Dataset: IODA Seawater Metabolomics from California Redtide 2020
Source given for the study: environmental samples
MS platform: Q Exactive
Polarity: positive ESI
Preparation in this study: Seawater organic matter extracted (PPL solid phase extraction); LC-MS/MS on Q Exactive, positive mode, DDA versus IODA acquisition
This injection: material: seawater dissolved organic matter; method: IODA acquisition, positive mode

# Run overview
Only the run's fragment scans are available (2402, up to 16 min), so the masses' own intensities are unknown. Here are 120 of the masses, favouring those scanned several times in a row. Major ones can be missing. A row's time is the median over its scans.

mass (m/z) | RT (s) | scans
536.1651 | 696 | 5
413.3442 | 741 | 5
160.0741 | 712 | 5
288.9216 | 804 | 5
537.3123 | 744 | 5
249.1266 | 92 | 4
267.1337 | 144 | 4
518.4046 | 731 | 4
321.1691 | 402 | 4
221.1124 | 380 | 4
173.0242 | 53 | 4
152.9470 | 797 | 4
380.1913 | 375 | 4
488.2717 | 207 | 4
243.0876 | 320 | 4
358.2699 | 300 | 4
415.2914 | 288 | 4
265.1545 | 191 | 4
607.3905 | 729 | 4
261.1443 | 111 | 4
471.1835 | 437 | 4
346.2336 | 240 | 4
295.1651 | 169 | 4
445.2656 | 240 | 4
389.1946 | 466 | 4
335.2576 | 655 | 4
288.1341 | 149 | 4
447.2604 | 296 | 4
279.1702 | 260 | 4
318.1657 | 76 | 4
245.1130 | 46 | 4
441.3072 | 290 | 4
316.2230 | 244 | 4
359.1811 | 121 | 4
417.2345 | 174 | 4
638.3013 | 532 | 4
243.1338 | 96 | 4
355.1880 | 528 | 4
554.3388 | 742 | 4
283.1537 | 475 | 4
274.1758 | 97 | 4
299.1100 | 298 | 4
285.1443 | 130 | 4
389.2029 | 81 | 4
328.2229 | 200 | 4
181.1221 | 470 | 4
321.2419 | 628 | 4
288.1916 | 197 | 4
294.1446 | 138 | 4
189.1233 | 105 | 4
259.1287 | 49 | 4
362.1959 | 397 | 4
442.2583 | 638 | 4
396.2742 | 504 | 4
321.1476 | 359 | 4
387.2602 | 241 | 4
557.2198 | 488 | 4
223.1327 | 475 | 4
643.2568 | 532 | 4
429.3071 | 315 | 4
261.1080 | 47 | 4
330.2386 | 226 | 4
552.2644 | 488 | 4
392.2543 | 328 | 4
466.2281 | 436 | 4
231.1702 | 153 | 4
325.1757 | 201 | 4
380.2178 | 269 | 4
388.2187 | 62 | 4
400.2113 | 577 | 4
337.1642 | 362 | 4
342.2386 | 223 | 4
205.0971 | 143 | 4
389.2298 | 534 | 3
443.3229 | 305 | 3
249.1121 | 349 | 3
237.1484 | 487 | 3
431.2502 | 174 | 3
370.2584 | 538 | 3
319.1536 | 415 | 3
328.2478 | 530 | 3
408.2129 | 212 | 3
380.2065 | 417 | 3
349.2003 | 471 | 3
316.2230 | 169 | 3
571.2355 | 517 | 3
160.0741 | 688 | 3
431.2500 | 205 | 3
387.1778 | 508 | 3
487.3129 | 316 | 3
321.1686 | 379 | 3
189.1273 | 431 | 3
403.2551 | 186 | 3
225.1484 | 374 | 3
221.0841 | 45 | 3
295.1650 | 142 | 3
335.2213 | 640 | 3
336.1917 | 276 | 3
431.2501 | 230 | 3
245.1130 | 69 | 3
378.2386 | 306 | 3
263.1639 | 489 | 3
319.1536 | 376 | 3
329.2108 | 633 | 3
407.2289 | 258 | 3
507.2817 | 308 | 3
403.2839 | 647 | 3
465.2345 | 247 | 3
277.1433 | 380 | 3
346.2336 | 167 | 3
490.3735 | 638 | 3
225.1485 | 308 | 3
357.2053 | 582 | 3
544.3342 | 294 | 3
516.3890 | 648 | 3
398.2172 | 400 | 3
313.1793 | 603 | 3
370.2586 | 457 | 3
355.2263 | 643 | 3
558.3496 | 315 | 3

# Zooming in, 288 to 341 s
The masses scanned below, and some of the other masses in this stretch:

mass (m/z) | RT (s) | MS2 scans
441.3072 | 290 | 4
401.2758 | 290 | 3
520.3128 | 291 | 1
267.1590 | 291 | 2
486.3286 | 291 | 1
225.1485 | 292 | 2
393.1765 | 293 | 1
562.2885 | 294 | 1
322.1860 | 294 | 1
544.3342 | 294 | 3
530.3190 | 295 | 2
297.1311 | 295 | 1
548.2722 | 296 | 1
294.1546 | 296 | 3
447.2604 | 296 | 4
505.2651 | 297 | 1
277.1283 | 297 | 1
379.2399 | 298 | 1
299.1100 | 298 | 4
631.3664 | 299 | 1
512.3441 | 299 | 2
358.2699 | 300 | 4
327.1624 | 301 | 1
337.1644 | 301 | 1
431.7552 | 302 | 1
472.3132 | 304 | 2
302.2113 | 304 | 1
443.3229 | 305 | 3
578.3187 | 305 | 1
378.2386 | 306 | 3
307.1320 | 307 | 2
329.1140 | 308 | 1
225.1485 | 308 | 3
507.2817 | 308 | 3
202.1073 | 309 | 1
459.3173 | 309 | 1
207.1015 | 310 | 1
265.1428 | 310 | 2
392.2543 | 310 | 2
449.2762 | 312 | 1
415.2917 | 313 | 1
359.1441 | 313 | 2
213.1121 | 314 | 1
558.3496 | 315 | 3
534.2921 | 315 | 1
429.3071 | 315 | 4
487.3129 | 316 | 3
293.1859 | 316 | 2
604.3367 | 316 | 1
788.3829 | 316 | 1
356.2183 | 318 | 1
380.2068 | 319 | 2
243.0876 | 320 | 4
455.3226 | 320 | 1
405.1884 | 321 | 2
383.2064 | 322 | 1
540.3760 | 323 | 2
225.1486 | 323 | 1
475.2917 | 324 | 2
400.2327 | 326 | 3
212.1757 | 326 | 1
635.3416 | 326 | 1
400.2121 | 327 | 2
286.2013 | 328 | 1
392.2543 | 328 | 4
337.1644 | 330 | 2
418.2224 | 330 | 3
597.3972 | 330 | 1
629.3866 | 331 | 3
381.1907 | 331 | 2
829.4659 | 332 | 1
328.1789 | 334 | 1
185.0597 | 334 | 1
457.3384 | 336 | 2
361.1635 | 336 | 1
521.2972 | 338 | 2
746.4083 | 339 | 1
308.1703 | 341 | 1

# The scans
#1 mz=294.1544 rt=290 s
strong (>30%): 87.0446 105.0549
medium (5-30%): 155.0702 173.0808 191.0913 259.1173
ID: Tentatively 3R-[3R-(3R-Hydroxybutyryloxy)-butyryloxy)buteric acid, CC(O)CC(=O)OC(C)CC(=O)OC(C)CC(=O)O (C12H20O7, [M+NH4]+). Likely class: Carboxylic acids and derivatives.
Assigned peaks: 259.1173: C12H19O6+ loss of H2O + NH3; 191.0913: C8H15O5+ loss of C4H9NO2; 173.0808: C8H13O4+ loss of C4H11NO3; 155.0702: C8H11O3+; 105.0549: C4H9O3+ loss of C8H15NO4; 87.0446: C4H7O2+
Possible structures for C12H20O7 [M+NH4]+ (probability): 0.70 3R-[3R-(3R-Hydroxybutyryloxy)-butyryloxy)buteric acid, CC(O)CC(=O)OC(C)CC(=O)OC(C)CC(=O)O; 0.30 something else

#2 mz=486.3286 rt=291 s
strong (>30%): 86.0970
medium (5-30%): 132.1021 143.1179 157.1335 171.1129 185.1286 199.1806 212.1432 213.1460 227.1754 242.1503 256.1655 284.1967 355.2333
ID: C23H44N5O6+; most likely C23H43N5O6 as [M+H]+. No structure assigned.
Assigned peaks: 355.2333: C17H31N4O4+ loss of C6H13NO2; 284.1967: C14H26N3O3+; 256.1655: C12H22N3O3+; 242.1503: C11H20N3O3+; 227.1754: C12H23N2O2+; 212.1432: C15H18N+; 199.1806: C11H23N2O+; 185.1286: C9H17N2O2+; 171.1129: C8H15N2O2+; 157.1335: C8H17N2O+; 143.1179: C7H15N2O+; 132.1021: C6H14NO2+; 86.0970: C5H12N+

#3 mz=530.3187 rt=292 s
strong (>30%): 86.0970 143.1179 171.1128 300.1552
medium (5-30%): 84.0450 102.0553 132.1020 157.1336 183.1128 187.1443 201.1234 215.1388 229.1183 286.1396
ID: C24H44N5O8+; most likely C24H43N5O8 as [M+H]+. No structure assigned.
Assigned peaks: 300.1552: C13H22N3O5+; 286.1396: C12H20N3O5+; 229.1183: C10H17N2O4+; 215.1388: C10H19N2O3+; 201.1234: C9H17N2O3+; 187.1443: C9H19N2O2+; 183.1128: C9H15N2O2+; 171.1128: C8H15N2O2+; 157.1336: C8H17N2O+; 143.1179: C7H15N2O+; 132.1020: C6H14NO2+; 102.0553: C4H8NO2+; 86.0970: C5H12N+; 84.0450: C4H6NO+

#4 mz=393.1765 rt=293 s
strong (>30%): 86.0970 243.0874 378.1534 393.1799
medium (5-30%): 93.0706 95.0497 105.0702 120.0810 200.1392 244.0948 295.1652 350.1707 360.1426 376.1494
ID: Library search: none. Tentative formulas, best first: C18H25N4O6+ 0.81. The first would be C18H24N4O6 as [M+H]+. Under C18H25N4O6+: fragment formulas: 376.1494 C18H22N3O6+, 350.1707 C17H24N3O5+, 295.1652 C15H23N2O4+, 200.1392 C9H18N3O2+, 120.0810 C8H10N+, 105.0702 C8H9+, 95.0497 C6H7O+, 93.0706 C7H9+, 86.0970 C5H12N+.

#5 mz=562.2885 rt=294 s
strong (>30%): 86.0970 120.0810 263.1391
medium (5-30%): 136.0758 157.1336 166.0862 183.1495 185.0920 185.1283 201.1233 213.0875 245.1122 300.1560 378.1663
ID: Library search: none. No formula scored well. Fragments with one fitting formula: 157.1336 C8H17N2O+, 136.0758 C8H10NO+, 120.0810 C8H10N+, 86.0970 C5H12N+.

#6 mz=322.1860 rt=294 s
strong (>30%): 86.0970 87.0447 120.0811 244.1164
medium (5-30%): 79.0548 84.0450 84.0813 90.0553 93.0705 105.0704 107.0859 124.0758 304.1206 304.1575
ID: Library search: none. No formula scored well. Fragments with one fitting formula: 120.0811 C8H10N+, 107.0859 C8H11+, 105.0704 C8H9+, 93.0705 C7H9+, 90.0553 C3H8NO2+, 87.0447 C4H7O2+, 86.0970 C5H12N+, 84.0813 C5H10N+, 84.0450 C4H6NO+, 79.0548 C6H7+.

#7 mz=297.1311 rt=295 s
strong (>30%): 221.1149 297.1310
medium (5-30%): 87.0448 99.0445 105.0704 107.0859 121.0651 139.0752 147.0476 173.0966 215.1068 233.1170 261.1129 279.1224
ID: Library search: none. No formula scored well. Fragments with one fitting formula: 121.0651 C8H9O+, 107.0859 C8H11+, 105.0704 C8H9+, 99.0445 C5H7O2+.

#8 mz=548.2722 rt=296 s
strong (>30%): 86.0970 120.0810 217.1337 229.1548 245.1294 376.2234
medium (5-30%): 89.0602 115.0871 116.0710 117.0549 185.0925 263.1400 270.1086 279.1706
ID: Best ion formula, uncertain: C26H38N5O8+.
Assigned peaks: 376.2234: C20H30N3O4+ loss of C6H8N2O4; 279.1706: C15H23N2O3+; 270.1086: C11H16N3O5+; 263.1400: C14H19N2O3+; 245.1294: C14H17N2O2+; 229.1548: C11H21N2O3+; 217.1337: C13H17N2O+; 185.0925: C8H13N2O3+; 120.0810: C8H10N+; 117.0549: C5H9O3+; 116.0710: C5H10NO2+; 115.0871: C5H11N2O+; 89.0602: C4H9O2+; 86.0970: C5H12N+

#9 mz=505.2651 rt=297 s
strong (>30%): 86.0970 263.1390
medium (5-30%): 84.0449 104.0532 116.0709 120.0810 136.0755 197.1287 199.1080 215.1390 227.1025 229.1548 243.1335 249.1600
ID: C25H37N4O7+; most likely C25H36N4O7 as [M+H]+. No structure assigned.
Assigned peaks: 263.1390: C14H19N2O3+; 249.1600: C14H21N2O2+; 243.1335: C11H19N2O4+; 229.1548: C11H21N2O3+; 227.1025: C10H15N2O4+; 215.1390: C10H19N2O3+; 199.1080: C9H15N2O3+; 197.1287: C10H17N2O2+; 136.0755: C8H10NO+; 120.0810: C8H10N+; 116.0709: C5H10NO2+; 86.0970: C5H12N+; 84.0449: C4H6NO+

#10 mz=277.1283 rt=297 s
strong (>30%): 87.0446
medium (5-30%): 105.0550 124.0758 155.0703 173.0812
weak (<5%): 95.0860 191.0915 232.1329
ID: Comes out with scan 1, and the two masses fit one molecule, C12H20O7, as [M+NH4]+ there and [M+H]+ here. Tentatively 3R-[3R-(3R-Hydroxybutyryloxy)-butyryloxy)buteric acid, CC(O)CC(=O)OC(C)CC(=O)OC(C)CC(=O)O (C12H20O7, [M+H]+).
Assigned peaks: 191.0915: C8H15O5+ loss of C4H6O2; 173.0812: C8H13O4+ loss of C4H8O3; 155.0703: C8H11O3+ loss of C4H10O4; 105.0550: C4H9O3+ loss of C8H12O4; 87.0446: C4H7O2+ loss of C8H14O5
Possible structures for C12H20O7 [M+H]+ (probability): 0.51 3R-[3R-(3R-Hydroxybutyryloxy)-butyryloxy)buteric acid, CC(O)CC(=O)OC(C)CC(=O)OC(C)CC(=O)O; 0.49 something else

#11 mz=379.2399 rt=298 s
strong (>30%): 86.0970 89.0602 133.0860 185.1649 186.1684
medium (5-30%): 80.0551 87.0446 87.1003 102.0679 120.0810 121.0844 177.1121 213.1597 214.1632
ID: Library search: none. No formula scored well. Fragments with one fitting formula: 120.0810 C8H10N+, 89.0602 C4H9O2+, 87.0446 C4H7O2+, 86.0970 C5H12N+.

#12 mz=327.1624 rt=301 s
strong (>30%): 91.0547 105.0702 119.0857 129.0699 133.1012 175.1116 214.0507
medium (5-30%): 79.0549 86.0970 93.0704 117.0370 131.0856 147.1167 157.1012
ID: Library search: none. No formula scored well. Fragments with one fitting formula: 157.1012 C12H13+, 147.1167 C11H15+, 129.0699 C10H9+, 119.0857 C9H11+, 105.0702 C8H9+, 93.0704 C7H9+, 91.0547 C7H7+, 86.0970 C5H12N+, 79.0549 C6H7+.

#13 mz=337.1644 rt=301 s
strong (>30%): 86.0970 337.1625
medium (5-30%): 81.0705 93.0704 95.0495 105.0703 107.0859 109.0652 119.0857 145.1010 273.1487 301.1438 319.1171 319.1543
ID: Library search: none. No formula scored well. Neutral losses: H2O to 319.1543, 2 H2O to 301.1438, CH2O2 + H2O to 273.1487. Fragments with one fitting formula: 119.0857 C9H11+, 109.0652 C7H9O+, 107.0859 C8H11+, 105.0703 C8H9+, 95.0495 C6H7O+, 93.0704 C7H9+, 86.0970 C5H12N+, 81.0705 C6H9+.

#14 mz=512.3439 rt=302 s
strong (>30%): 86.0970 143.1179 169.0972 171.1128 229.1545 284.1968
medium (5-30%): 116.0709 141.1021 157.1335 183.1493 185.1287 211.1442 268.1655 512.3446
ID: Best ion formula, uncertain: C25H46N5O6+. A better scan would help confirm this.
Assigned peaks: 512.3446: precursor; 284.1968: C14H26N3O3+; 268.1655: C13H22N3O3+; 229.1545: C11H21N2O3+; 211.1442: C11H19N2O2+; 185.1287: C9H17N2O2+; 183.1493: C10H19N2O+; 171.1128: C8H15N2O2+; 169.0972: C8H13N2O2+; 157.1335: C8H17N2O+; 143.1179: C7H15N2O+; 141.1021: C7H13N2O+; 116.0709: C5H10NO2+; 86.0970: C5H12N+

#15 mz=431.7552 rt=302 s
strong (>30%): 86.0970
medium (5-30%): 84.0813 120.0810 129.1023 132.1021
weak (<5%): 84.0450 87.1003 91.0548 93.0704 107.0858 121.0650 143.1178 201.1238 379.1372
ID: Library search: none. No formula scored well. Fragments with one fitting formula: 132.1021 C6H14NO2+, 129.1023 C6H13N2O+, 120.0810 C8H10N+, 86.0970 C5H12N+, 84.0813 C5H10N+.

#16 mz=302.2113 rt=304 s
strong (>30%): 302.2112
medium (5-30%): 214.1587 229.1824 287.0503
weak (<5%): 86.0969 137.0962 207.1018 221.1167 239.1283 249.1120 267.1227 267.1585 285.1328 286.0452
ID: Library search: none. No formula scored well. Fragments with one fitting formula: 137.0962 C9H13O+, 86.0969 C5H12N+.

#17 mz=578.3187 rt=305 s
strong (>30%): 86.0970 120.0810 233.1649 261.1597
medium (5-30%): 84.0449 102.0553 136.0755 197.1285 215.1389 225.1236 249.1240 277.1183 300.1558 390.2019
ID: C28H44N5O8+; most likely C28H43N5O8 as [M+H]+. No structure assigned. Likely class: Polypeptides.
Assigned peaks: 390.2019: C20H28N3O5+ loss of C8H16N2O3; 300.1558: C13H22N3O5+; 277.1183: C14H17N2O4+; 261.1597: C15H21N2O2+; 249.1240: C13H17N2O3+; 233.1649: C14H21N2O+; 225.1236: C11H17N2O3+; 215.1389: C10H19N2O3+; 197.1285: C10H17N2O2+; 136.0755: C8H10NO+; 120.0810: C8H10N+; 102.0553: C4H8NO2+; 86.0970: C5H12N+; 84.0449: C4H6NO+

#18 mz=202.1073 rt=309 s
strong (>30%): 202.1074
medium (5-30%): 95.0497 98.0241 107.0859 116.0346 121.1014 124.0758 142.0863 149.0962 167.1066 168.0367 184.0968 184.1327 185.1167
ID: Composition C9H16NO4+; not identified further.
Assigned peaks: 202.1074: precursor; 184.0968: C9H14NO3+ loss of H2O; 142.0863: C7H12NO2+ loss of C2H4O2; 124.0758: C7H10NO+ loss of C2H6O3; 116.0346: C4H6NO3+ loss of C5H10O; 107.0859: C8H11+ loss of CH5NO4; 98.0241: C4H4NO2+ loss of C5H12O2; 95.0497: C6H7O+ loss of C3H9NO3

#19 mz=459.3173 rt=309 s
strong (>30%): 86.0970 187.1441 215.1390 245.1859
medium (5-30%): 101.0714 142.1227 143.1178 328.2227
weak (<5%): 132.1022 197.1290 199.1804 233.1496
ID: C22H43N4O6+; most likely C22H42N4O6 as [M+H]+. No structure assigned.
Assigned peaks: 328.2227: C16H30N3O4+ loss of C6H13NO2; 245.1859: C12H25N2O3+; 215.1390: C10H19N2O3+; 199.1804: C11H23N2O+; 187.1441: C9H19N2O2+; 143.1178: C7H15N2O+; 142.1227: C8H16NO+; 132.1022: C6H14NO2+; 101.0714: C4H9N2O+; 86.0970: C5H12N+

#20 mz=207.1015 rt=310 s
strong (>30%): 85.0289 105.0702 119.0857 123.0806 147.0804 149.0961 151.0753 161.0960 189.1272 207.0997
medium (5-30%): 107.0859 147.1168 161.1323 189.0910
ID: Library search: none. No formula scored well. Neutral losses: H2O to 189.0910, CH2O2 to 161.0960, C2H4O2 to 147.0804. Fragments with one fitting formula: 149.0961 C10H13O+, 147.1168 C11H15+, 123.0806 C8H11O+, 119.0857 C9H11+, 107.0859 C8H11+, 105.0702 C8H9+, 85.0289 C4H5O2+.

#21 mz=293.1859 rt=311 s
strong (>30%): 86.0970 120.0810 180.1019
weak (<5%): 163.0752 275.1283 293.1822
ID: [M+H]+ of C16H24N2O3; a weak lead is COC(=O)C(Cc1ccccc1)NC(=O)C(N)CC(C)C or something close to it. Likely class: Carboxylic acids and derivatives.
Assigned peaks: 180.1019: C10H14NO2+ loss of C6H11NO; 120.0810: C8H10N+ loss of C8H15NO3; 86.0970: C5H12N+

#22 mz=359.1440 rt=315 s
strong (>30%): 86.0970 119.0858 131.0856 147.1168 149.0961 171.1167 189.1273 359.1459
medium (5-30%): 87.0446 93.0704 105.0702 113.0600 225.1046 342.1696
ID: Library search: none. Tentative formulas, best first: C15H23N2O8+ 0.28. Fragments with one fitting formula: 171.1167 C13H15+, 149.0961 C10H13O+, 147.1168 C11H15+, 119.0858 C9H11+, 113.0600 C6H9O2+, 105.0702 C8H9+, 93.0704 C7H9+, 87.0446 C4H7O2+, 86.0970 C5H12N+.

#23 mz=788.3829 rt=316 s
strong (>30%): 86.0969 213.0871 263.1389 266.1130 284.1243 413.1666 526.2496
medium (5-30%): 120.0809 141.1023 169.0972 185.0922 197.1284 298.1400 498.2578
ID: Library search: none. No formula scored well. Fragments with one fitting formula: 169.0972 C8H13N2O2+, 141.1023 C7H13N2O+, 120.0809 C8H10N+, 86.0969 C5H12N+.

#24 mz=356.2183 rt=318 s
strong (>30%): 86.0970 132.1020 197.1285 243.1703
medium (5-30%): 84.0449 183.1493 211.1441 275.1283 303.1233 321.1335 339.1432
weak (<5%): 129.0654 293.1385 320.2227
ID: Best ion formula, uncertain: C17H30N3O5+.
Assigned peaks: 243.1703: C12H23N2O3+ loss of C5H7NO2; 211.1441: C11H19N2O2+ loss of C6H11NO3; 197.1285: C10H17N2O2+ loss of C7H13NO3; 183.1493: C10H19N2O+ loss of C7H11NO4; 132.1020: C6H14NO2+; 129.0654: C5H9N2O2+; 86.0970: C5H12N+; 84.0449: C4H6NO+

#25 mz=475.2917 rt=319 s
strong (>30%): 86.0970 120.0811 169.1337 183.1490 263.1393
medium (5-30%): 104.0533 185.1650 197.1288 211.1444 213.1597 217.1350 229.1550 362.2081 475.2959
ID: Best ion formula, uncertain: C25H39N4O5+.
Assigned peaks: 475.2959: precursor; 362.2081: C19H28N3O4+ loss of C6H11NO; 263.1393: C14H19N2O3+; 229.1550: C11H21N2O3+; 213.1597: C11H21N2O2+; 211.1444: C11H19N2O2+; 197.1288: C10H17N2O2+; 185.1650: C10H21N2O+; 183.1490: C10H19N2O+; 169.1337: C9H17N2O+; 120.0811: C8H10N+; 86.0970: C5H12N+

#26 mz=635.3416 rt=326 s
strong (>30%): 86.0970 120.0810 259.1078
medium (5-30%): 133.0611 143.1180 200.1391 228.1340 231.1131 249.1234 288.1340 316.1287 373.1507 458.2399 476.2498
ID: C30H47N6O9+; most likely C30H46N6O9 as [M+H]+. No structure assigned.
Assigned peaks: 476.2498: C23H34N5O6+ loss of C7H13NO3; 316.1287: C16H18N3O4+; 288.1340: C15H18N3O3+; 259.1078: C14H15N2O3+; 249.1234: C13H17N2O3+; 231.1131: C13H15N2O2+; 228.1340: C10H18N3O3+; 200.1391: C9H18N3O2+; 143.1180: C7H15N2O+; 133.0611: C4H9N2O3+; 120.0810: C8H10N+; 86.0970: C5H12N+

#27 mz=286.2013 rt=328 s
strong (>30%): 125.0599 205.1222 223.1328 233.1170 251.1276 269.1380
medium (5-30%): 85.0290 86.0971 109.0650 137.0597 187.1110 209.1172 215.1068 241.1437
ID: Best ion formula, uncertain: C15H28NO4+.
Assigned peaks: 241.1437: C13H21O4+ loss of C2H7N; 223.1328: C13H19O3+; 209.1172: C12H17O3+; 205.1222: C13H17O2+; 187.1110: C13H15O+; 137.0597: C8H9O2+; 125.0599: C7H9O2+ loss of C8H19NO2; 109.0650: C7H9O+ loss of C8H19NO3; 85.0290: C4H5O2+

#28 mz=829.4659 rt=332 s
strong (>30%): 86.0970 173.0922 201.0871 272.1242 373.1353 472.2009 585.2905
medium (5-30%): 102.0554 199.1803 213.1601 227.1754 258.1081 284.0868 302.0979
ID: C37H65N8O13+; most likely C37H64N8O13 as [M+H]+. No structure assigned.
Assigned peaks: 472.2009: C14H30N7O11+; 302.0979: C11H16N3O7+; 284.0868: C9H12N6O5+•; 272.1242: C11H18N3O5+; 258.1081: C10H16N3O5+; 227.1754: C12H23N2O2+; 213.1601: C11H21N2O2+; 201.0871: C8H13N2O4+; 199.1803: C11H23N2O+; 173.0922: C7H13N2O3+; 102.0554: C4H8NO2+; 86.0970: C5H12N+

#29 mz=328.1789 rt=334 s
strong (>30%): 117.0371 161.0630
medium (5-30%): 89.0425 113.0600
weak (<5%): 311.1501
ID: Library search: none. Tentative formulas, best first: C13H30NO6S+ 0.09. Fragments with one fitting formula: 113.0600 C6H9O2+.

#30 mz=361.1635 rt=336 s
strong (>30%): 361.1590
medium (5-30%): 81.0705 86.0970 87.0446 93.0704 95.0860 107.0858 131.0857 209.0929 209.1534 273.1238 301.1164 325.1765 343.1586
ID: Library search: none. No formula scored well. Fragments with one fitting formula: 107.0858 C8H11+, 95.0860 C7H11+, 93.0704 C7H9+, 87.0446 C4H7O2+, 86.0970 C5H12N+, 81.0705 C6H9+.

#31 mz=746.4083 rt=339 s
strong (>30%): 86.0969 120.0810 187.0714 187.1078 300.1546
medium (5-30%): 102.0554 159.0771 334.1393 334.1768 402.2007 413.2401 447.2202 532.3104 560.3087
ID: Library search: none. No formula scored well. Fragments with one fitting formula: 159.0771 C6H11N2O3+, 120.0810 C8H10N+, 102.0554 C4H8NO2+, 86.0969 C5H12N+.

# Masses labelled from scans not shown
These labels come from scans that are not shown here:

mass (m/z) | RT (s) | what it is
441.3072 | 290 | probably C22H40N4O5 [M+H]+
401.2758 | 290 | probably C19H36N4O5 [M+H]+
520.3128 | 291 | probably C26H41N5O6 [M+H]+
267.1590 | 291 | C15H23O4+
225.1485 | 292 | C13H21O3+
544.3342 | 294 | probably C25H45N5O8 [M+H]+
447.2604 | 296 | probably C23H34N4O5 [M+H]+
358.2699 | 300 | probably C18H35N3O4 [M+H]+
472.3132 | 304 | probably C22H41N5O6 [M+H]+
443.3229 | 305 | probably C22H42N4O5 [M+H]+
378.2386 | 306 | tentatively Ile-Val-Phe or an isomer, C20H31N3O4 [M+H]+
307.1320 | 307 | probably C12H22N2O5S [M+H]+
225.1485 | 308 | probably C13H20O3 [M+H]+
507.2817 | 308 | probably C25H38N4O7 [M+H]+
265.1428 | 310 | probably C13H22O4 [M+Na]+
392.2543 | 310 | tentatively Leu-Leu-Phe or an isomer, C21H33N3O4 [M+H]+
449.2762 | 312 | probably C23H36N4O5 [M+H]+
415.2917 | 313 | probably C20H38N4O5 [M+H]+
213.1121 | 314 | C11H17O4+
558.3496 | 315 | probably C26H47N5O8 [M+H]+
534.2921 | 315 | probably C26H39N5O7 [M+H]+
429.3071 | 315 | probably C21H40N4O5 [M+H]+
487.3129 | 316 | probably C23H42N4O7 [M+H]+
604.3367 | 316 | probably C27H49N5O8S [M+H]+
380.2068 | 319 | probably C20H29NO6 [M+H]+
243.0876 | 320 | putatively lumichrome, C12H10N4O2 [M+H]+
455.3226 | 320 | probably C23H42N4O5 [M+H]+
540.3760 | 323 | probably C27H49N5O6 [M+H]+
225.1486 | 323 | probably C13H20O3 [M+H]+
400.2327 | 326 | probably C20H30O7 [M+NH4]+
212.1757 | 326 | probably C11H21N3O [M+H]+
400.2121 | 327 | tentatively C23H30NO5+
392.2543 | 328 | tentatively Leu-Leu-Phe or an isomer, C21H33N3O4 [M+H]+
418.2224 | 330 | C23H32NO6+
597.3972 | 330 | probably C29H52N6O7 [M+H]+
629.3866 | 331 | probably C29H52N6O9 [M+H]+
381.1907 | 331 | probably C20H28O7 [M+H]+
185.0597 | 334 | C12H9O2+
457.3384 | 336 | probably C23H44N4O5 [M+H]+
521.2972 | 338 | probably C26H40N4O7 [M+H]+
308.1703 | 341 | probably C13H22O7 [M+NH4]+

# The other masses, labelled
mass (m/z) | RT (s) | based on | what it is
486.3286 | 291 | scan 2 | probably C23H43N5O6 [M+H]+
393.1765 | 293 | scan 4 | not assigned
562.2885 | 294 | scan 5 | not assigned
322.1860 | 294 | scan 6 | not assigned
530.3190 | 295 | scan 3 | probably C24H43N5O8 [M+H]+
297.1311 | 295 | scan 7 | not assigned
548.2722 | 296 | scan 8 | tentatively C26H38N5O8+
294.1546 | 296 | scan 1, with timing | probably [M+NH4]+ of the molecule that gives 277.1283 (C12H20O7)
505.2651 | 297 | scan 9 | probably C25H36N4O7 [M+H]+
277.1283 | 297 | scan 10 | tentatively 3R-[3R-(3R-Hydroxybutyryloxy)-butyryloxy)buteric acid, C12H20O7 [M+H]+
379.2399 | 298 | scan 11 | not assigned
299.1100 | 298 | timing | probably [M+Na]+ of the molecule that gives 277.1283 (C12H20O7)
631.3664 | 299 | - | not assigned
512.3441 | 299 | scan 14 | tentatively C25H46N5O6+
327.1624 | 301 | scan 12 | not assigned
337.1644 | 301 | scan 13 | not assigned
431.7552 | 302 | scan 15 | not assigned
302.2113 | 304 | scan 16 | not assigned
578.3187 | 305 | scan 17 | probably C28H43N5O8 [M+H]+
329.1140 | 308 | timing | probably [M+Na]+ of the molecule that gives 307.1320 (C12H22N2O5S)
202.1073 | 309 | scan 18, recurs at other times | C9H16NO4+ (perhaps background, or a peak's tail)
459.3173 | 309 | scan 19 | probably C22H42N4O6 [M+H]+
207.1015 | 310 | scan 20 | not assigned
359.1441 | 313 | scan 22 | not assigned
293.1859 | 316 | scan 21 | tentatively COC(=O)C(Cc1ccccc1)NC(=O)C(N)CC(C)C or an isomer, C16H24N2O3 [M+H]+
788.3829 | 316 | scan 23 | not assigned
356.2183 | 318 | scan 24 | tentatively C17H30N3O5+
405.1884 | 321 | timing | probably [M+Na]+ of the molecule that gives 400.2327 (C20H30O7)
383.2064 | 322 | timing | probably [M+H]+ of the molecule that gives 400.2327 (C20H30O7)
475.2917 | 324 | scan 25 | tentatively C25H39N4O5+
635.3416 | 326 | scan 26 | probably C30H46N6O9 [M+H]+
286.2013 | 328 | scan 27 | tentatively C15H28NO4+
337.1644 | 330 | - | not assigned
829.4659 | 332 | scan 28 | probably C37H64N8O13 [M+H]+
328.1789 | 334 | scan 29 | not assigned
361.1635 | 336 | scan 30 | not assigned
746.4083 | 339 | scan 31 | not assigned

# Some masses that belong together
- At 297 s, 3 masses probably come from one molecule, tentatively 3R-[3R-(3R-Hydroxybutyryloxy)-butyryloxy)buteric acid (C12H20O7): 277.1283 [M+H]+, 299.1100 [M+Na]+ and 294.1546 [M+NH4]+.
- At 307 s, 2 masses probably come from one molecule, C12H22N2O5S: 307.1320 [M+H]+ and 329.1140 [M+Na]+.
- At 326 s, 3 masses probably come from one molecule, C20H30O7: 400.2327 [M+NH4]+, 383.2064 [M+H]+ and 405.1884 [M+Na]+.